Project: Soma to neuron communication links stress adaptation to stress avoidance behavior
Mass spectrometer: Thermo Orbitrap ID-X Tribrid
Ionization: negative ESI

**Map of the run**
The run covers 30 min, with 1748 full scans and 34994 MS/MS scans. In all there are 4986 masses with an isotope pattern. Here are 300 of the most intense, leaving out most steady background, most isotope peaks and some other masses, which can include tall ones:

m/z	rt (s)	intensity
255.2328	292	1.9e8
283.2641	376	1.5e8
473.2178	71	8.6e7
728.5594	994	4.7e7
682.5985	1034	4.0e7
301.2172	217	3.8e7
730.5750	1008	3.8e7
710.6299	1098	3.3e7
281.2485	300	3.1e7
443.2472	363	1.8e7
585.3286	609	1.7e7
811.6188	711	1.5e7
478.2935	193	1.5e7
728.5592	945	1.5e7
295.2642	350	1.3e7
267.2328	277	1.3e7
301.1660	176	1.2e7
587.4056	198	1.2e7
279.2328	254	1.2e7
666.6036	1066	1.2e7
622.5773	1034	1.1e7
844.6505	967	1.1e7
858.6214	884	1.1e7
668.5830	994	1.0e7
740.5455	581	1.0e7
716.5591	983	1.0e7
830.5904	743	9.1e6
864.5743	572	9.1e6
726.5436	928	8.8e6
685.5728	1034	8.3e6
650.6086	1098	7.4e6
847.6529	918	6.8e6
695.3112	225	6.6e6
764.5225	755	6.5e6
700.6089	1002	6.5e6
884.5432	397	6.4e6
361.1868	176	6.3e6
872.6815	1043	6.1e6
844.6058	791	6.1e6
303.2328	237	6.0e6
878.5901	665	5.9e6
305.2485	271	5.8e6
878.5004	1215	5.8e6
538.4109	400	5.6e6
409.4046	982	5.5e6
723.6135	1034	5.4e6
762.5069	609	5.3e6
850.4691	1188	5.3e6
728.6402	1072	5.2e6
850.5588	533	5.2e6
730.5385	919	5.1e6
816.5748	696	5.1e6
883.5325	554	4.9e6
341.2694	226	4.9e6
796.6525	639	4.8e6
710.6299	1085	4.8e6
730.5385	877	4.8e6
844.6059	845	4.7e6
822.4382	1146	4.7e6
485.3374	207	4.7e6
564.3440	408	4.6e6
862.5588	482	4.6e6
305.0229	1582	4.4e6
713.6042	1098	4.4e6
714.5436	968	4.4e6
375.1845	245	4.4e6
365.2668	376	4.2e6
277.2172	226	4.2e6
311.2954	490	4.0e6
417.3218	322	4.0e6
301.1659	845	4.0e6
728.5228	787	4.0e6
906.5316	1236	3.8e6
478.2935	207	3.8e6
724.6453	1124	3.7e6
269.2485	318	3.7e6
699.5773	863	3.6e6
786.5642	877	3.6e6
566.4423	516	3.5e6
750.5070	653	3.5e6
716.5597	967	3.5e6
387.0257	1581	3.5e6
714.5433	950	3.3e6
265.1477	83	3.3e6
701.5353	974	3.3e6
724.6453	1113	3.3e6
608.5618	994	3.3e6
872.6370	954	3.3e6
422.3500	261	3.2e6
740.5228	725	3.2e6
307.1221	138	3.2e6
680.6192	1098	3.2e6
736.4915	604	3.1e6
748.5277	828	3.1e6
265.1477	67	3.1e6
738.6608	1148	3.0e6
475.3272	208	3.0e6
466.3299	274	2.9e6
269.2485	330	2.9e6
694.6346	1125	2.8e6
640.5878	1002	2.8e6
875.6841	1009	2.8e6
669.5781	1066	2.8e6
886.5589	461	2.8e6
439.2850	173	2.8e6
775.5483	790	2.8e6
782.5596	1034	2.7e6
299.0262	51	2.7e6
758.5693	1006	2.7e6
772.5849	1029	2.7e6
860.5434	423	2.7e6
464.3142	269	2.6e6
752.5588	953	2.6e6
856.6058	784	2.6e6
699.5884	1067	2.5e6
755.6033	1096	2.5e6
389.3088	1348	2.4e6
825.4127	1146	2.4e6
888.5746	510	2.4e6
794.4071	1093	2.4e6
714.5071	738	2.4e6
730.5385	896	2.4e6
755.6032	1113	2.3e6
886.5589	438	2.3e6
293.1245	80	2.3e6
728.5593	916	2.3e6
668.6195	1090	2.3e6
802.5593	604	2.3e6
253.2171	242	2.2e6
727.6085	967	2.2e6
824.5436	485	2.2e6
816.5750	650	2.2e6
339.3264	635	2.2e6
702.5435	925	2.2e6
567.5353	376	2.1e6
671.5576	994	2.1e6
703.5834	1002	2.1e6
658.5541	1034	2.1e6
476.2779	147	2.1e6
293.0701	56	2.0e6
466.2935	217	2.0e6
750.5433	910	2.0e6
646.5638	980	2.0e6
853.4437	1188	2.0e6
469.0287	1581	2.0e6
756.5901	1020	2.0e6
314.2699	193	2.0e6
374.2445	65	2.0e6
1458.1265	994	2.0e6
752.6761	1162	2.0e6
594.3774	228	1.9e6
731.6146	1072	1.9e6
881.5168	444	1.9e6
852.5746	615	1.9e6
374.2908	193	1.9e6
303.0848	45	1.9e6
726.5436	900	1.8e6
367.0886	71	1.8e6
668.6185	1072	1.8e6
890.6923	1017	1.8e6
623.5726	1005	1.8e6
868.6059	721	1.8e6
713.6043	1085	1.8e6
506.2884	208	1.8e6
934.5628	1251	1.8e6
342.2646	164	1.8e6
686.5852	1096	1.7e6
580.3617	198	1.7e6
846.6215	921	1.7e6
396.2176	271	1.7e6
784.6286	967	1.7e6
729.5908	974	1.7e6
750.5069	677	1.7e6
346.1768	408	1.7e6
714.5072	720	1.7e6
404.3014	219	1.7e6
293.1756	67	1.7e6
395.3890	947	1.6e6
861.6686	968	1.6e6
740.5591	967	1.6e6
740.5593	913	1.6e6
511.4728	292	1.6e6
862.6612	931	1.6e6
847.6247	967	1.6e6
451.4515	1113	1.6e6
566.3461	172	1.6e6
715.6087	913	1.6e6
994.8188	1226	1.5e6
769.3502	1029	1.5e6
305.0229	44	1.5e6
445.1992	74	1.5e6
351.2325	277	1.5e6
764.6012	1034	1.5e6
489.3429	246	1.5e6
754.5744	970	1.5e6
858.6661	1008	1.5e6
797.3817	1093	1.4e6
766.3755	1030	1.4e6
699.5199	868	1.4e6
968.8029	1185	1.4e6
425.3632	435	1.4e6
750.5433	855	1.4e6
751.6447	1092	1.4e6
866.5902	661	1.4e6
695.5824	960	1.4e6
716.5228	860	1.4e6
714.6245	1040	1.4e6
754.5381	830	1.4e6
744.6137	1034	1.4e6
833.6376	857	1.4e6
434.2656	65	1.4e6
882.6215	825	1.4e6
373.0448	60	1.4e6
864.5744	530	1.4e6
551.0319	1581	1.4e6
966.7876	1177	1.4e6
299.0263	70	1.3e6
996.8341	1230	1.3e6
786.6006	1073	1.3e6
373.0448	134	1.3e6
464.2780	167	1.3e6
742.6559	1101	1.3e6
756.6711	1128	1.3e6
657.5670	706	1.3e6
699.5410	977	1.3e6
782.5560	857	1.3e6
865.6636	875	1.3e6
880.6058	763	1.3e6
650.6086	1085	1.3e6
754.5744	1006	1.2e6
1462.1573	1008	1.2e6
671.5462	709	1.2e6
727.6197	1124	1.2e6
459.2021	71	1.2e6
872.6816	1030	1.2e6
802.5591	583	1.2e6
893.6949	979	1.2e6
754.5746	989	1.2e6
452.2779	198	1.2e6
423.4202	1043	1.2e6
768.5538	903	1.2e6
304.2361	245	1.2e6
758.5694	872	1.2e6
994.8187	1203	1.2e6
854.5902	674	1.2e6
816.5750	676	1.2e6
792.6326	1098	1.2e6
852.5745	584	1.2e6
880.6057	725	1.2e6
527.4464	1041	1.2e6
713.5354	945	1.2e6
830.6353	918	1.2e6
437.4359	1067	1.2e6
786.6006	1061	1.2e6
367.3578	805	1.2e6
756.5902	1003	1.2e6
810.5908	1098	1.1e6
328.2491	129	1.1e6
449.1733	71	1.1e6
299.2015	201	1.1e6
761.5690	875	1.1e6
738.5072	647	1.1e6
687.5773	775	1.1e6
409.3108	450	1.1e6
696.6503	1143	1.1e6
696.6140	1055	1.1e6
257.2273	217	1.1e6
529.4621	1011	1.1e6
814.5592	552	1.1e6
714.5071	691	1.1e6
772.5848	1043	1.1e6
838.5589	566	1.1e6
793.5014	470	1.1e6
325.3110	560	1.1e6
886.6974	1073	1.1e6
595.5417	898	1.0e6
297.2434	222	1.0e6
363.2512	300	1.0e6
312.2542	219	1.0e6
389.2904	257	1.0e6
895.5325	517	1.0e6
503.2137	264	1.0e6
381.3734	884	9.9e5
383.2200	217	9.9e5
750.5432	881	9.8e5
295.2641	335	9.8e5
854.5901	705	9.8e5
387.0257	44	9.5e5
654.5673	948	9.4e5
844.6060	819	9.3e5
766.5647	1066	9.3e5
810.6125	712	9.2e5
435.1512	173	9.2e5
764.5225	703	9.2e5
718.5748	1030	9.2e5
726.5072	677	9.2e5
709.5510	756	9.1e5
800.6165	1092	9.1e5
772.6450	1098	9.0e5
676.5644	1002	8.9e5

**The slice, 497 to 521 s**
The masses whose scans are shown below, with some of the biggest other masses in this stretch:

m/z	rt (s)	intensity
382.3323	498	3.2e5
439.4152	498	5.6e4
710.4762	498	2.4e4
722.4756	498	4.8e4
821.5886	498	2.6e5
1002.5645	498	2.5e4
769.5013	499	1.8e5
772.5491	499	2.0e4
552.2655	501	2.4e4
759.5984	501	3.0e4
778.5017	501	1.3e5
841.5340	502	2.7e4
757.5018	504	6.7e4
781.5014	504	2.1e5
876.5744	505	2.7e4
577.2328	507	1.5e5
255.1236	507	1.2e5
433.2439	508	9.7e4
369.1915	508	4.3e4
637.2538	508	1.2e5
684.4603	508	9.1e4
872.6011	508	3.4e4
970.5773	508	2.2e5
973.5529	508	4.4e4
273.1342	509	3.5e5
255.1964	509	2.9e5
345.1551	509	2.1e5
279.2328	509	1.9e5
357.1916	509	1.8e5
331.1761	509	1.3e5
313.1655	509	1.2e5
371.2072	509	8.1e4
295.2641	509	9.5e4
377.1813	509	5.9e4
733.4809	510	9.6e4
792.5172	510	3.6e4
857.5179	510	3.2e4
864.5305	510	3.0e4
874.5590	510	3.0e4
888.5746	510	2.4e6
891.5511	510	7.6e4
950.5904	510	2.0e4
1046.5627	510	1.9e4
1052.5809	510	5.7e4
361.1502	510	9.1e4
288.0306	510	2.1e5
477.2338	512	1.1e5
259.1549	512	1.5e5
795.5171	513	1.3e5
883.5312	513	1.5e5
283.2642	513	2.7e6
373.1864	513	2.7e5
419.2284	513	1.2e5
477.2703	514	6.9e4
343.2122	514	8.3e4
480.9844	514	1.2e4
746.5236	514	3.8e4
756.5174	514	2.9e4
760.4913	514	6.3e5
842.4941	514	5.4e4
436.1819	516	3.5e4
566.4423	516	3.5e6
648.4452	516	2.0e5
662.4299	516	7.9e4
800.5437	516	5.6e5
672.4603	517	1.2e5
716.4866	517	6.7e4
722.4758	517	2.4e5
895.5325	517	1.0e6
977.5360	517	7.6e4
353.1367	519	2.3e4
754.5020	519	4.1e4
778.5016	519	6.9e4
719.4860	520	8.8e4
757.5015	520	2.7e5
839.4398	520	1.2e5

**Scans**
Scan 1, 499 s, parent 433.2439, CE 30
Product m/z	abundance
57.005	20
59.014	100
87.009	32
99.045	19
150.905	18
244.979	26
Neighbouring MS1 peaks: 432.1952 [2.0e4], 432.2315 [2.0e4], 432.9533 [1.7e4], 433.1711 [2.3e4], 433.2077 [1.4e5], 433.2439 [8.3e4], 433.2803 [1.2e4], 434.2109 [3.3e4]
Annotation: Best ion formula, uncertain: C21H37O9-. Confidence 0.62. The spectrum may be mixed.
Fragment ions:
m/z 59.014 C2H3O2-
m/z 87.009 C3H3O3-
m/z 99.045 C5H7O2-

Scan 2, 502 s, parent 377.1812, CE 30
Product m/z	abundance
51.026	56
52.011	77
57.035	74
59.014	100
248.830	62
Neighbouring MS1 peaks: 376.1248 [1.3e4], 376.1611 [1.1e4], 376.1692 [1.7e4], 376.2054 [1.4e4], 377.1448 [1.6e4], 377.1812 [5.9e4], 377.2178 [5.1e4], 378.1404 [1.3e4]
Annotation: Composition C17H29O9-; not identified further. Some main peaks are unassigned, so the spectrum may be mixed. The spectrum may be mixed.

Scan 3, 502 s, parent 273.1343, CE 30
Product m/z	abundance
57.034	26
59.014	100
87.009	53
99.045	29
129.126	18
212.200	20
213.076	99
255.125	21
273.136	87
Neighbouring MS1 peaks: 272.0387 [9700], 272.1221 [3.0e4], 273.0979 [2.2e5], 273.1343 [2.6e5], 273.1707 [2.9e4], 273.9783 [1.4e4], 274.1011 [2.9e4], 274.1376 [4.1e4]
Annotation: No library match. Formula: undetermined. Precursor loses H2O to 255.125.

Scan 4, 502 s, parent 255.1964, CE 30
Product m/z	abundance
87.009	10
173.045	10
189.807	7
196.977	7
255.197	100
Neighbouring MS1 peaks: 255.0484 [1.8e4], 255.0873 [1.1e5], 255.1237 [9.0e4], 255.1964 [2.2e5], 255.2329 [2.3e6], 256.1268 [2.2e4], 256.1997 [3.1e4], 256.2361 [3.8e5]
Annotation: Best ion formula, uncertain: C15H27O3-. The spectrum may be mixed.

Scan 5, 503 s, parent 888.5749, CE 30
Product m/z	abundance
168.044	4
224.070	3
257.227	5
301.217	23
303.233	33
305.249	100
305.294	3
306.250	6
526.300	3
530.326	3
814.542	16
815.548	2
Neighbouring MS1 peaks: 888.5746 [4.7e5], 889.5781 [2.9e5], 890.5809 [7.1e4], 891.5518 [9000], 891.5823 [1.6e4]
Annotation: Level 3: PC 40:8 | C48H80NO8P | [M+CH3COO]-. Sum composition; the individual chains are not resolved.
Fragment ions:
m/z 257.227 C19H29-
m/z 301.217 C20H29O2-
m/z 303.233 C20H31O2-
m/z 305.249 C20H33O2-

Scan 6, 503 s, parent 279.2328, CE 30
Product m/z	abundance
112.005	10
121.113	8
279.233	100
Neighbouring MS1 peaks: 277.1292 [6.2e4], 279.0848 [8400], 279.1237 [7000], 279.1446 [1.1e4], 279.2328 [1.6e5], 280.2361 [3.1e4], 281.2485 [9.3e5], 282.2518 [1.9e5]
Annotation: Best ion formula, uncertain: C18H31O2-. May be an in-source fragment.

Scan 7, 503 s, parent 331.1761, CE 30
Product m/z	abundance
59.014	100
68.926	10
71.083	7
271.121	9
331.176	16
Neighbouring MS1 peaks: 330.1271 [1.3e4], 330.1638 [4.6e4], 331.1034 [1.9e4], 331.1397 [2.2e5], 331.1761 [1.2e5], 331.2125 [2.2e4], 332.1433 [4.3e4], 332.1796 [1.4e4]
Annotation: Best ion formula, uncertain: C16H27O7-. Confidence 0.66. The spectrum may be mixed.
Fragment ions:
m/z 59.014 C2H3O2-
m/z 331.176 C16H27O7- precursor

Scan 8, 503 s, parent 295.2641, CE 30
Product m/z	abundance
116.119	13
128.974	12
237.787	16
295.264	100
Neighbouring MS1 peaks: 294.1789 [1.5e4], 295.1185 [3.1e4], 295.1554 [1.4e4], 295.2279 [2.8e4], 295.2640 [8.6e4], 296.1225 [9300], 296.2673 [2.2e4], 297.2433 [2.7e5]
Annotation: Best ion formula, uncertain: C19H35O2-. May be an in-source fragment.

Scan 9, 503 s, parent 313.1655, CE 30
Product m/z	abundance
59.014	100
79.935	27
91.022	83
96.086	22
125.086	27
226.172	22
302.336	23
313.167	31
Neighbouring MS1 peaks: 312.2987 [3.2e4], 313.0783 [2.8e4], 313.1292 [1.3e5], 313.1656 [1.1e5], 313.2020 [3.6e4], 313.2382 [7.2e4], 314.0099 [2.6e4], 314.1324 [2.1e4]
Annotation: Best ion formula, uncertain: C16H25O6-. A better scan would help confirm this. The spectrum may be mixed.

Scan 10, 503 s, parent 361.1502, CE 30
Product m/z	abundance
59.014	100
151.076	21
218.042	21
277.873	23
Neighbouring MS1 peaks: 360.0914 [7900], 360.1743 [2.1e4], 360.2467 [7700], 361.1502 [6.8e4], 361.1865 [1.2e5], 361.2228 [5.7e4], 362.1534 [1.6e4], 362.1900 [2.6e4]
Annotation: Best ion formula, uncertain: C16H25O9-. A better scan would help confirm this. Confidence 0.86. The spectrum may be mixed.
Fragment ions:
m/z 59.014 C2H3O2-
m/z 151.076 C9H11O2-

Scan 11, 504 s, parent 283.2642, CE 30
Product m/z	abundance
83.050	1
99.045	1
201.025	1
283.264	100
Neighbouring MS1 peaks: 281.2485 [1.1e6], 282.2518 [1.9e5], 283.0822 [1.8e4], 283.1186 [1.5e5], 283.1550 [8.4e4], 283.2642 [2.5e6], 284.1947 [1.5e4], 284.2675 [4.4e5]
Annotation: Best ion formula, uncertain: C18H35O2-. May be an in-source fragment. Confidence 0.70.
Fragment ions:
m/z 83.050 C5H7O-
m/z 99.045 C5H7O2-
m/z 283.264 C18H35O2- precursor

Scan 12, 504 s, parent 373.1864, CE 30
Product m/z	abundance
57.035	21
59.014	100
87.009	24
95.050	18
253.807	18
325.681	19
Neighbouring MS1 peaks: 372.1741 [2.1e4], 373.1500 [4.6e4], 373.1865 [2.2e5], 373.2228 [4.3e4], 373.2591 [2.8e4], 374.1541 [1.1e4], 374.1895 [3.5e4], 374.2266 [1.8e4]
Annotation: Best ion formula, uncertain: C18H29O8-. Confidence 0.69.
Fragment ions:
m/z 57.035 C3H5O-
m/z 59.014 C2H3O2-
m/z 87.009 C3H3O3-
m/z 95.050 C6H7O-

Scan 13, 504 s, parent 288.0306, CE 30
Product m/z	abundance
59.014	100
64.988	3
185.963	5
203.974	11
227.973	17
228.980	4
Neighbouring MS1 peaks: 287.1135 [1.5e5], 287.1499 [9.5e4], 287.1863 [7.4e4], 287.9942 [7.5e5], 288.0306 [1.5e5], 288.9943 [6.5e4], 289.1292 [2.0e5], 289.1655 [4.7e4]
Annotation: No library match. Formula candidates: C11H12Cl2N3O2- 0.61. If right, neutral C11H13Cl2N3O2, [M-H]-. If C11H12Cl2N3O2-: assigned ions: 227.973 C8H4Cl2N3O-, 203.974 C6H4Cl2N3O-, 185.963 C6H2Cl2N3-, 59.014 C2H3O2-. The spectrum may be mixed.

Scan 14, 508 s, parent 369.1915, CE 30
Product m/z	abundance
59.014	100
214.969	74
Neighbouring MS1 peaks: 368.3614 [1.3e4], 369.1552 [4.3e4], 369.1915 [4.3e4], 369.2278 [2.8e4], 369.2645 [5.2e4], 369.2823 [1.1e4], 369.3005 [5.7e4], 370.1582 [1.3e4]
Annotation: Composition C19H29O7-; not identified further. This ion alone may not settle the call. Confidence 0.95.
Fragment ions:
m/z 59.014 C2H3O2-

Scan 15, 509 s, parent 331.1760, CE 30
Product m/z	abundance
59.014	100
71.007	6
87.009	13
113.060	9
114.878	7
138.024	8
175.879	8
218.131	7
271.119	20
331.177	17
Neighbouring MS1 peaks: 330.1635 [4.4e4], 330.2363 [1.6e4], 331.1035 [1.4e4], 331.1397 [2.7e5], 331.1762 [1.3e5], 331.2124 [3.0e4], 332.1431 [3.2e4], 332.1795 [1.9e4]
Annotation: Composition C16H27O7-; not identified further. Confidence 0.98.
Fragment ions:
m/z 59.014 C2H3O2-
m/z 87.009 C3H3O3-
m/z 113.060 C6H9O2-
m/z 271.119 C13H19O6- (loss of C3H8O)
m/z 331.177 C16H27O7- precursor

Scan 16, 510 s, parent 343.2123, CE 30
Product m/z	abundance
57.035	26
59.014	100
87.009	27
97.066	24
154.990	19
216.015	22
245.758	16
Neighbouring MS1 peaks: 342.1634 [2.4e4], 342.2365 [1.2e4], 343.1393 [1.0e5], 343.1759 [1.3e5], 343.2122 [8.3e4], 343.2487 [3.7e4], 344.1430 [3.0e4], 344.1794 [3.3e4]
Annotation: Composition C18H31O6-; not identified further. Confidence 0.99.
Fragment ions:
m/z 57.035 C3H5O-
m/z 59.014 C2H3O2-
m/z 87.009 C3H3O3-
m/z 97.066 C6H9O-

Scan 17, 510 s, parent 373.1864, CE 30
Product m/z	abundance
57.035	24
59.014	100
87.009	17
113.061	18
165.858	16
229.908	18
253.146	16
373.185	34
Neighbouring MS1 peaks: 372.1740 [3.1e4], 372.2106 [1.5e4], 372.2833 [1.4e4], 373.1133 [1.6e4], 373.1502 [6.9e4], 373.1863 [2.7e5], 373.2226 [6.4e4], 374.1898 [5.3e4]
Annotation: Composition C18H29O8-; not identified further. Confidence 0.98.
Fragment ions:
m/z 57.035 C3H5O-
m/z 59.014 C2H3O2-
m/z 87.009 C3H3O3-
m/z 113.061 C6H9O2-
m/z 373.185 C18H29O8- precursor

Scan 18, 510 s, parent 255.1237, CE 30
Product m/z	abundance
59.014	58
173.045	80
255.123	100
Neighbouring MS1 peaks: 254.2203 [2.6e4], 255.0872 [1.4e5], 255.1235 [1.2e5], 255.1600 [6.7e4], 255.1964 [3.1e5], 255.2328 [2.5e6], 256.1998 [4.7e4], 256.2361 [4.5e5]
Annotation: Composition C13H19O5-; not identified further. Confidence 0.98.
Fragment ions:
m/z 59.014 C2H3O2-
m/z 173.045 C7H9O5- (loss of C6H10)
m/z 255.123 C13H19O5- precursor

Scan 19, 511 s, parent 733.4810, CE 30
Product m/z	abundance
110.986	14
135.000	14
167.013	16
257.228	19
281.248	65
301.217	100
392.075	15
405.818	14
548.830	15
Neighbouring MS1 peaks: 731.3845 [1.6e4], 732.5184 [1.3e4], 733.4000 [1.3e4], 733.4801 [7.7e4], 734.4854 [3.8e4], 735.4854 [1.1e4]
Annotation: Ion C42H70O8P-, likely [M-H]- of C42H71O8P; structure open. Confidence 0.97. Likely class: Glycerophospholipids.
Fragment ions:
m/z 110.986 CH4O4P-
m/z 257.228 C19H29-
m/z 281.248 C18H33O2-
m/z 301.217 C20H29O2-
Candidates for C42H71O8P [M-H]-, with the chance of each:
CCC=CCC=CCC=CCC=CCC=CCCCC(=O)OC(COC(=O)CCCCCCCC=CCCCCCCCC)COP(=O)(O)OC, p=47%
CCC=CCC=CCC=CCC=CCC=CCCCC(=O)OCC(COP(=O)(O)OC)OC(=O)CCCCCCCC=CCCCCCCCC (in silico), p=4%
something else, p=49%

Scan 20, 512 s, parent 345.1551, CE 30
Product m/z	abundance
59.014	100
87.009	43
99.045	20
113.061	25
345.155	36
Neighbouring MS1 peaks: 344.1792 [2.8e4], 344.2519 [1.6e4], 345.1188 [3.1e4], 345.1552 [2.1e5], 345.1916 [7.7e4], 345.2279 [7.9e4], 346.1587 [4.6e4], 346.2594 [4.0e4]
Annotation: Composition C16H25O8-; not identified further. Confidence 0.98.
Fragment ions:
m/z 59.014 C2H3O2-
m/z 87.009 C3H3O3-
m/z 99.045 C5H7O2-
m/z 113.061 C6H9O2-
m/z 345.155 C16H25O8- precursor

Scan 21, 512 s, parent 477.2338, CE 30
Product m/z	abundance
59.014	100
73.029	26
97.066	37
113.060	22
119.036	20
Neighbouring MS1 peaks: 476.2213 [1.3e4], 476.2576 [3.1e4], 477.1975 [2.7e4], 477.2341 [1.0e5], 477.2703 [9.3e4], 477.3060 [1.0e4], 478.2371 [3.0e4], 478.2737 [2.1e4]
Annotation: Composition C22H37O11-; not identified further. Confidence 0.91.
Fragment ions:
m/z 59.014 C2H3O2-
m/z 73.029 C3H5O2-
m/z 97.066 C6H9O-
m/z 113.060 C6H9O2-
m/z 119.036 C4H7O4-

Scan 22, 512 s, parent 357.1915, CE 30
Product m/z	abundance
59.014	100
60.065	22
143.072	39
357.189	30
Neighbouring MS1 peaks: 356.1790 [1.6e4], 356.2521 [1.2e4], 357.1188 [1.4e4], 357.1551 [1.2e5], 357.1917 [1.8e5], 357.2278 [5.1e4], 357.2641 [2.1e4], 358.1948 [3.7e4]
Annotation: Composition C18H29O7-; not identified further. Confidence 0.91.
Fragment ions:
m/z 59.014 C2H3O2-
m/z 143.072 C7H11O3-
m/z 357.189 C18H29O7- precursor

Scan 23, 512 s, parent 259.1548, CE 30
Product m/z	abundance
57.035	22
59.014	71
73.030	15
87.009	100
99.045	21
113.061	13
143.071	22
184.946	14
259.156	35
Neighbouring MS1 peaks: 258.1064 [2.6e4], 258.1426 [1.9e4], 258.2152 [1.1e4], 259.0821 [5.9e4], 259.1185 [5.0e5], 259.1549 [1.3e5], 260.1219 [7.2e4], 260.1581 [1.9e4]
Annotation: Composition C13H23O5-; not identified further. Confidence 1.00.
Fragment ions:
m/z 57.035 C3H5O-
m/z 59.014 C2H3O2-
m/z 73.030 C3H5O2-
m/z 87.009 C3H3O3-
m/z 99.045 C5H7O2-
m/z 113.061 C6H9O2-
m/z 143.071 C7H11O3-
m/z 259.156 C13H23O5- precursor

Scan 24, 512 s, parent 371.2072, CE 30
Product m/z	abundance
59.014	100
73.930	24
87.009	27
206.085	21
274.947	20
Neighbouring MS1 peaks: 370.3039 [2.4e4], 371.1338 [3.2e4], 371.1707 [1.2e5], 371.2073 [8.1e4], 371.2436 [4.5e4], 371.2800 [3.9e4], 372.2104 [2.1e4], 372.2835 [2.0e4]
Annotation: Composition C19H31O7-; not identified further. Confidence 0.90.
Fragment ions:
m/z 59.014 C2H3O2-
m/z 87.009 C3H3O3-

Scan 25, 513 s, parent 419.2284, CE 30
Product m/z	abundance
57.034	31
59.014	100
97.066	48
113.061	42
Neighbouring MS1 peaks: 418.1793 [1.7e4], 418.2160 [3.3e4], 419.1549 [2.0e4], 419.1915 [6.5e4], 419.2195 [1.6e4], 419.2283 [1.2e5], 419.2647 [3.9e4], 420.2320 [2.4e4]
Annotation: Composition C20H35O9-; not identified further. Confidence 0.94.
Fragment ions:
m/z 57.034 C3H5O-
m/z 59.014 C2H3O2-
m/z 97.066 C6H9O-
m/z 113.061 C6H9O2-

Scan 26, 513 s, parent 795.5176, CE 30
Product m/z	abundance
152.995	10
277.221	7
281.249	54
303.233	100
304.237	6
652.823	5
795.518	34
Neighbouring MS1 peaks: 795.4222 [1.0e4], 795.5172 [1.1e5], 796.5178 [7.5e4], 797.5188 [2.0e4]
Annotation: PG 18:1_20:4, C44H77O10P, [M-H]-; phosphatidylglycerol (or its isomer BMP) by its class-specific fragments. Chain lengths come from the fragments; sn-positions and double-bond positions are open.
Fragment ions:
m/z 152.995 C3H6O5P-
m/z 281.249 C18H33O2-
m/z 303.233 C20H31O2-
m/z 795.518 C44H76O10P- precursor

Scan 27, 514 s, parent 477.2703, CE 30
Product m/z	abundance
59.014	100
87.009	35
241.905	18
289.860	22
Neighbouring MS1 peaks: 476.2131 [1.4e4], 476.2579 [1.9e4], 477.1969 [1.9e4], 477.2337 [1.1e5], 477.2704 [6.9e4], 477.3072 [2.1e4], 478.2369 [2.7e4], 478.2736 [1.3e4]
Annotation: Composition C23H41O10-; not identified further. This ion alone may not settle the call. Confidence 0.90.
Fragment ions:
m/z 59.014 C2H3O2-
m/z 87.009 C3H3O3-

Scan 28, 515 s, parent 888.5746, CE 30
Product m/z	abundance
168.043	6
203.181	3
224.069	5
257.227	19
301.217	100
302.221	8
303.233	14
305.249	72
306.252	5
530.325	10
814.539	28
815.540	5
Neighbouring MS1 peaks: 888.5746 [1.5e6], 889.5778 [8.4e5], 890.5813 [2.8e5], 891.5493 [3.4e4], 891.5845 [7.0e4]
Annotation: Fragments are those of a phosphatidylcholine. Mass fits PC 20:3_20:5, C48H80NO8P, as [M+CH3COO]-. Double-bond positions are not determined.
Fragment ions:
m/z 168.043 C4H11NO4P-
m/z 224.069 C7H15NO5P-
m/z 257.227 C19H29-
m/z 301.217 C20H29O2-
m/z 303.233 C20H31O2-
m/z 305.249 C20H33O2-
m/z 530.325 C27H49NO7P-
m/z 814.539 C47H77NO8P- (loss of C3H6O2)

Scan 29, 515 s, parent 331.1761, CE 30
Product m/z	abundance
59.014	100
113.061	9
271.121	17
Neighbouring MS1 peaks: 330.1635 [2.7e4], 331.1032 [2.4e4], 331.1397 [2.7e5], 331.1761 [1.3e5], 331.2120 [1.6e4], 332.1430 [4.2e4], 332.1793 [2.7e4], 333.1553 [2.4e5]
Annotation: Composition C16H27O7-; not identified further. Confidence 0.98.
Fragment ions:
m/z 59.014 C2H3O2-
m/z 113.061 C6H9O2-

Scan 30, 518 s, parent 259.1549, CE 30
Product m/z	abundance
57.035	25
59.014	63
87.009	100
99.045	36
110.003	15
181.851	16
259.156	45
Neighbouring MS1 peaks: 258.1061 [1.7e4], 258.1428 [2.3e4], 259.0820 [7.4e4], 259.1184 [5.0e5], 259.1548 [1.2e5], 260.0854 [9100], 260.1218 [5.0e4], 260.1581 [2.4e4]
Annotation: Composition C13H23O5-; not identified further. Confidence 1.00.
Fragment ions:
m/z 57.035 C3H5O-
m/z 59.014 C2H3O2-
m/z 87.009 C3H3O3-
m/z 99.045 C5H7O2-
m/z 259.156 C13H23O5- precursor

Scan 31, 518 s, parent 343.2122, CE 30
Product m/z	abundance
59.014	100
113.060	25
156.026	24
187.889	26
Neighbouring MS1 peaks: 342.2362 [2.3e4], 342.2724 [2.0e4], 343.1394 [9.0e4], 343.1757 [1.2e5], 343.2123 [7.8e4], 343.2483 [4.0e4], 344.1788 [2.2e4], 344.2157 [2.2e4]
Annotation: Composition C18H31O6-; not identified further. Confidence 0.96.
Fragment ions:
m/z 59.014 C2H3O2-
m/z 113.060 C6H9O2-

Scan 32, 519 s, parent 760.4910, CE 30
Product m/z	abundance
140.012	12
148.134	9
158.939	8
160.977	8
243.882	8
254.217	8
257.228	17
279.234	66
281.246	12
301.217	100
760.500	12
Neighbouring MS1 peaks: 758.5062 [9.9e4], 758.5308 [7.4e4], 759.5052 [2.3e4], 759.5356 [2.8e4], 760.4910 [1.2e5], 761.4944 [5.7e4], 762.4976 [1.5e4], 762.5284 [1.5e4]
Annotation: phosphatidylethanolamine; PE 18:2_20:5; C43H72NO8P; [M-H]-. Chain lengths come from the fragments; sn-positions and double-bond positions are open.
Fragment ions:
m/z 140.012 C2H7NO4P-
m/z 148.134 C7H18NO2-
m/z 257.228 C19H29-
m/z 301.217 C20H29O2-
m/z 760.500 C43H71NO8P- precursor

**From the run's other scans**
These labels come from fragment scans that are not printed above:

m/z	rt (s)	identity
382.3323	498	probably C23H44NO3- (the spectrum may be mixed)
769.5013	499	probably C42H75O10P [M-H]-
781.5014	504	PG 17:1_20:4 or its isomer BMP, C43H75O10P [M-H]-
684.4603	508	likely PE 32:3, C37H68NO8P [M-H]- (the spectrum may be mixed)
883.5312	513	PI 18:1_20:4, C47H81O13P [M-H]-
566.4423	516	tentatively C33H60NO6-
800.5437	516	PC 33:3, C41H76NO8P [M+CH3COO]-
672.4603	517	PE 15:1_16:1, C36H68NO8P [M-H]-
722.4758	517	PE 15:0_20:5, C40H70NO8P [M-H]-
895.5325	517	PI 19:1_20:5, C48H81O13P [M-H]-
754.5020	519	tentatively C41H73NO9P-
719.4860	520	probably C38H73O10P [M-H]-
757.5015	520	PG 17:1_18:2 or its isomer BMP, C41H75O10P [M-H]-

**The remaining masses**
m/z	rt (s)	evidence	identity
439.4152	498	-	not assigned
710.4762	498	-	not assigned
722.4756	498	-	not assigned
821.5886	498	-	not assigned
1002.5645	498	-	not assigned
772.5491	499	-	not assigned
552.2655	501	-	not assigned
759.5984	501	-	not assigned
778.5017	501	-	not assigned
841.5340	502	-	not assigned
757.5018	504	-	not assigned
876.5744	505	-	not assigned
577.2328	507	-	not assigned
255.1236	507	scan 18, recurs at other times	C13H19O5- (perhaps background, or a peak's tail)
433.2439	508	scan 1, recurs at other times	tentatively C21H37O9- (the spectrum may be mixed) (perhaps background, or a peak's tail)
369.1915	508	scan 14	probably C19H29O7-
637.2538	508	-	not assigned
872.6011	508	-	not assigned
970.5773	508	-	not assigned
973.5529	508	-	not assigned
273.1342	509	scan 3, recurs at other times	not assigned (perhaps background, or a peak's tail)
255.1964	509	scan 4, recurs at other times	tentatively C15H27O3- (the spectrum may be mixed) (perhaps background, or a peak's tail)
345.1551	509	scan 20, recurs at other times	C16H25O8- (perhaps background, or a peak's tail)
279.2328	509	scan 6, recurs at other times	tentatively C18H31O2- (perhaps background, or a peak's tail)
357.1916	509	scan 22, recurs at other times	C18H29O7- (perhaps background, or a peak's tail)
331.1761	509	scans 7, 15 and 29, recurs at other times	tentatively C16H27O7- (the spectrum may be mixed) (perhaps background, or a peak's tail)
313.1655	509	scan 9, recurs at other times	tentatively C16H25O6- (the spectrum may be mixed) (perhaps background, or a peak's tail)
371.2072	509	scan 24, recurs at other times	C19H31O7- (perhaps background, or a peak's tail)
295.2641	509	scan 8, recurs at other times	tentatively C19H35O2- (perhaps background, or a peak's tail)
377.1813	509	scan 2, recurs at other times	probably C17H29O9- (the spectrum may be mixed) (perhaps background, or a peak's tail)
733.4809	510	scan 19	probably C42H71O8P [M-H]-
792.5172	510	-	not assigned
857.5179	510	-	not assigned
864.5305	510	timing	probably [M+Cl]- of the molecule that gives 888.5746 (PC 40:8)
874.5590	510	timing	probably [M+HCOO]- of the molecule that gives 888.5746 (PC 40:8)
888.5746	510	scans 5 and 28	PC 40:8, C48H80NO8P [M+CH3COO]-
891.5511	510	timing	probably [M+NO3]- of the molecule that gives 888.5746 (PC 40:8)
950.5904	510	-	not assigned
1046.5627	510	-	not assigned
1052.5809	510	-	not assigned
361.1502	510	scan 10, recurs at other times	tentatively C16H25O9- (the spectrum may be mixed) (perhaps background, or a peak's tail)
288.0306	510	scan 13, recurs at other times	not assigned (perhaps background, or a peak's tail)
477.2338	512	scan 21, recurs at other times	C22H37O11- (perhaps background, or a peak's tail)
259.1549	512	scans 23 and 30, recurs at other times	C13H23O5- (perhaps background, or a peak's tail)
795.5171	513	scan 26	PG 18:1_20:4 or its isomer BMP, C44H77O10P [M-H]-
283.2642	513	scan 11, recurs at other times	tentatively C18H35O2- (perhaps background, or a peak's tail)
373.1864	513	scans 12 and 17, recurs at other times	tentatively C18H29O8- (perhaps background, or a peak's tail)
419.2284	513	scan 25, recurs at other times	C20H35O9- (perhaps background, or a peak's tail)
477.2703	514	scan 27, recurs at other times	probably C23H41O10- (perhaps background, or a peak's tail)
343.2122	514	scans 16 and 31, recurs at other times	C18H31O6- (perhaps background, or a peak's tail)
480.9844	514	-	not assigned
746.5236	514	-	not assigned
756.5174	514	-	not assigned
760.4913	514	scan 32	PE 18:2_20:5, C43H72NO8P [M-H]-
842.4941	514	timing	probably [M-H+CH3COONa]- of the molecule that gives 760.4913 (PE 18:2_20:5)
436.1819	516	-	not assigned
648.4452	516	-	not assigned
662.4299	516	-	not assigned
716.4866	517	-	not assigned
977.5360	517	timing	probably [M-H+CH3COONa]- of the molecule that gives 895.5325 (PI 19:1_20:5)
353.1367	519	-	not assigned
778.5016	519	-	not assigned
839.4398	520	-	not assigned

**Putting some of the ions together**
- At 510 s, 4 masses probably come from one molecule, PC 40:8 (C48H80NO8P): 888.5746 [M+CH3COO]-, 874.5590 [M+HCOO]-, 864.5305 [M+Cl]- and 891.5511 [M+NO3]-.
- At 514 s, 2 masses probably come from one molecule, PE 18:2_20:5 (C43H72NO8P): 760.4913 [M-H]- and 842.4941 [M-H+CH3COONa]-.
- At 517 s, 2 masses probably come from one molecule, PI 19:1_20:5 (C48H81O13P): 895.5325 [M-H]- and 977.5360 [M-H+CH3COONa]-.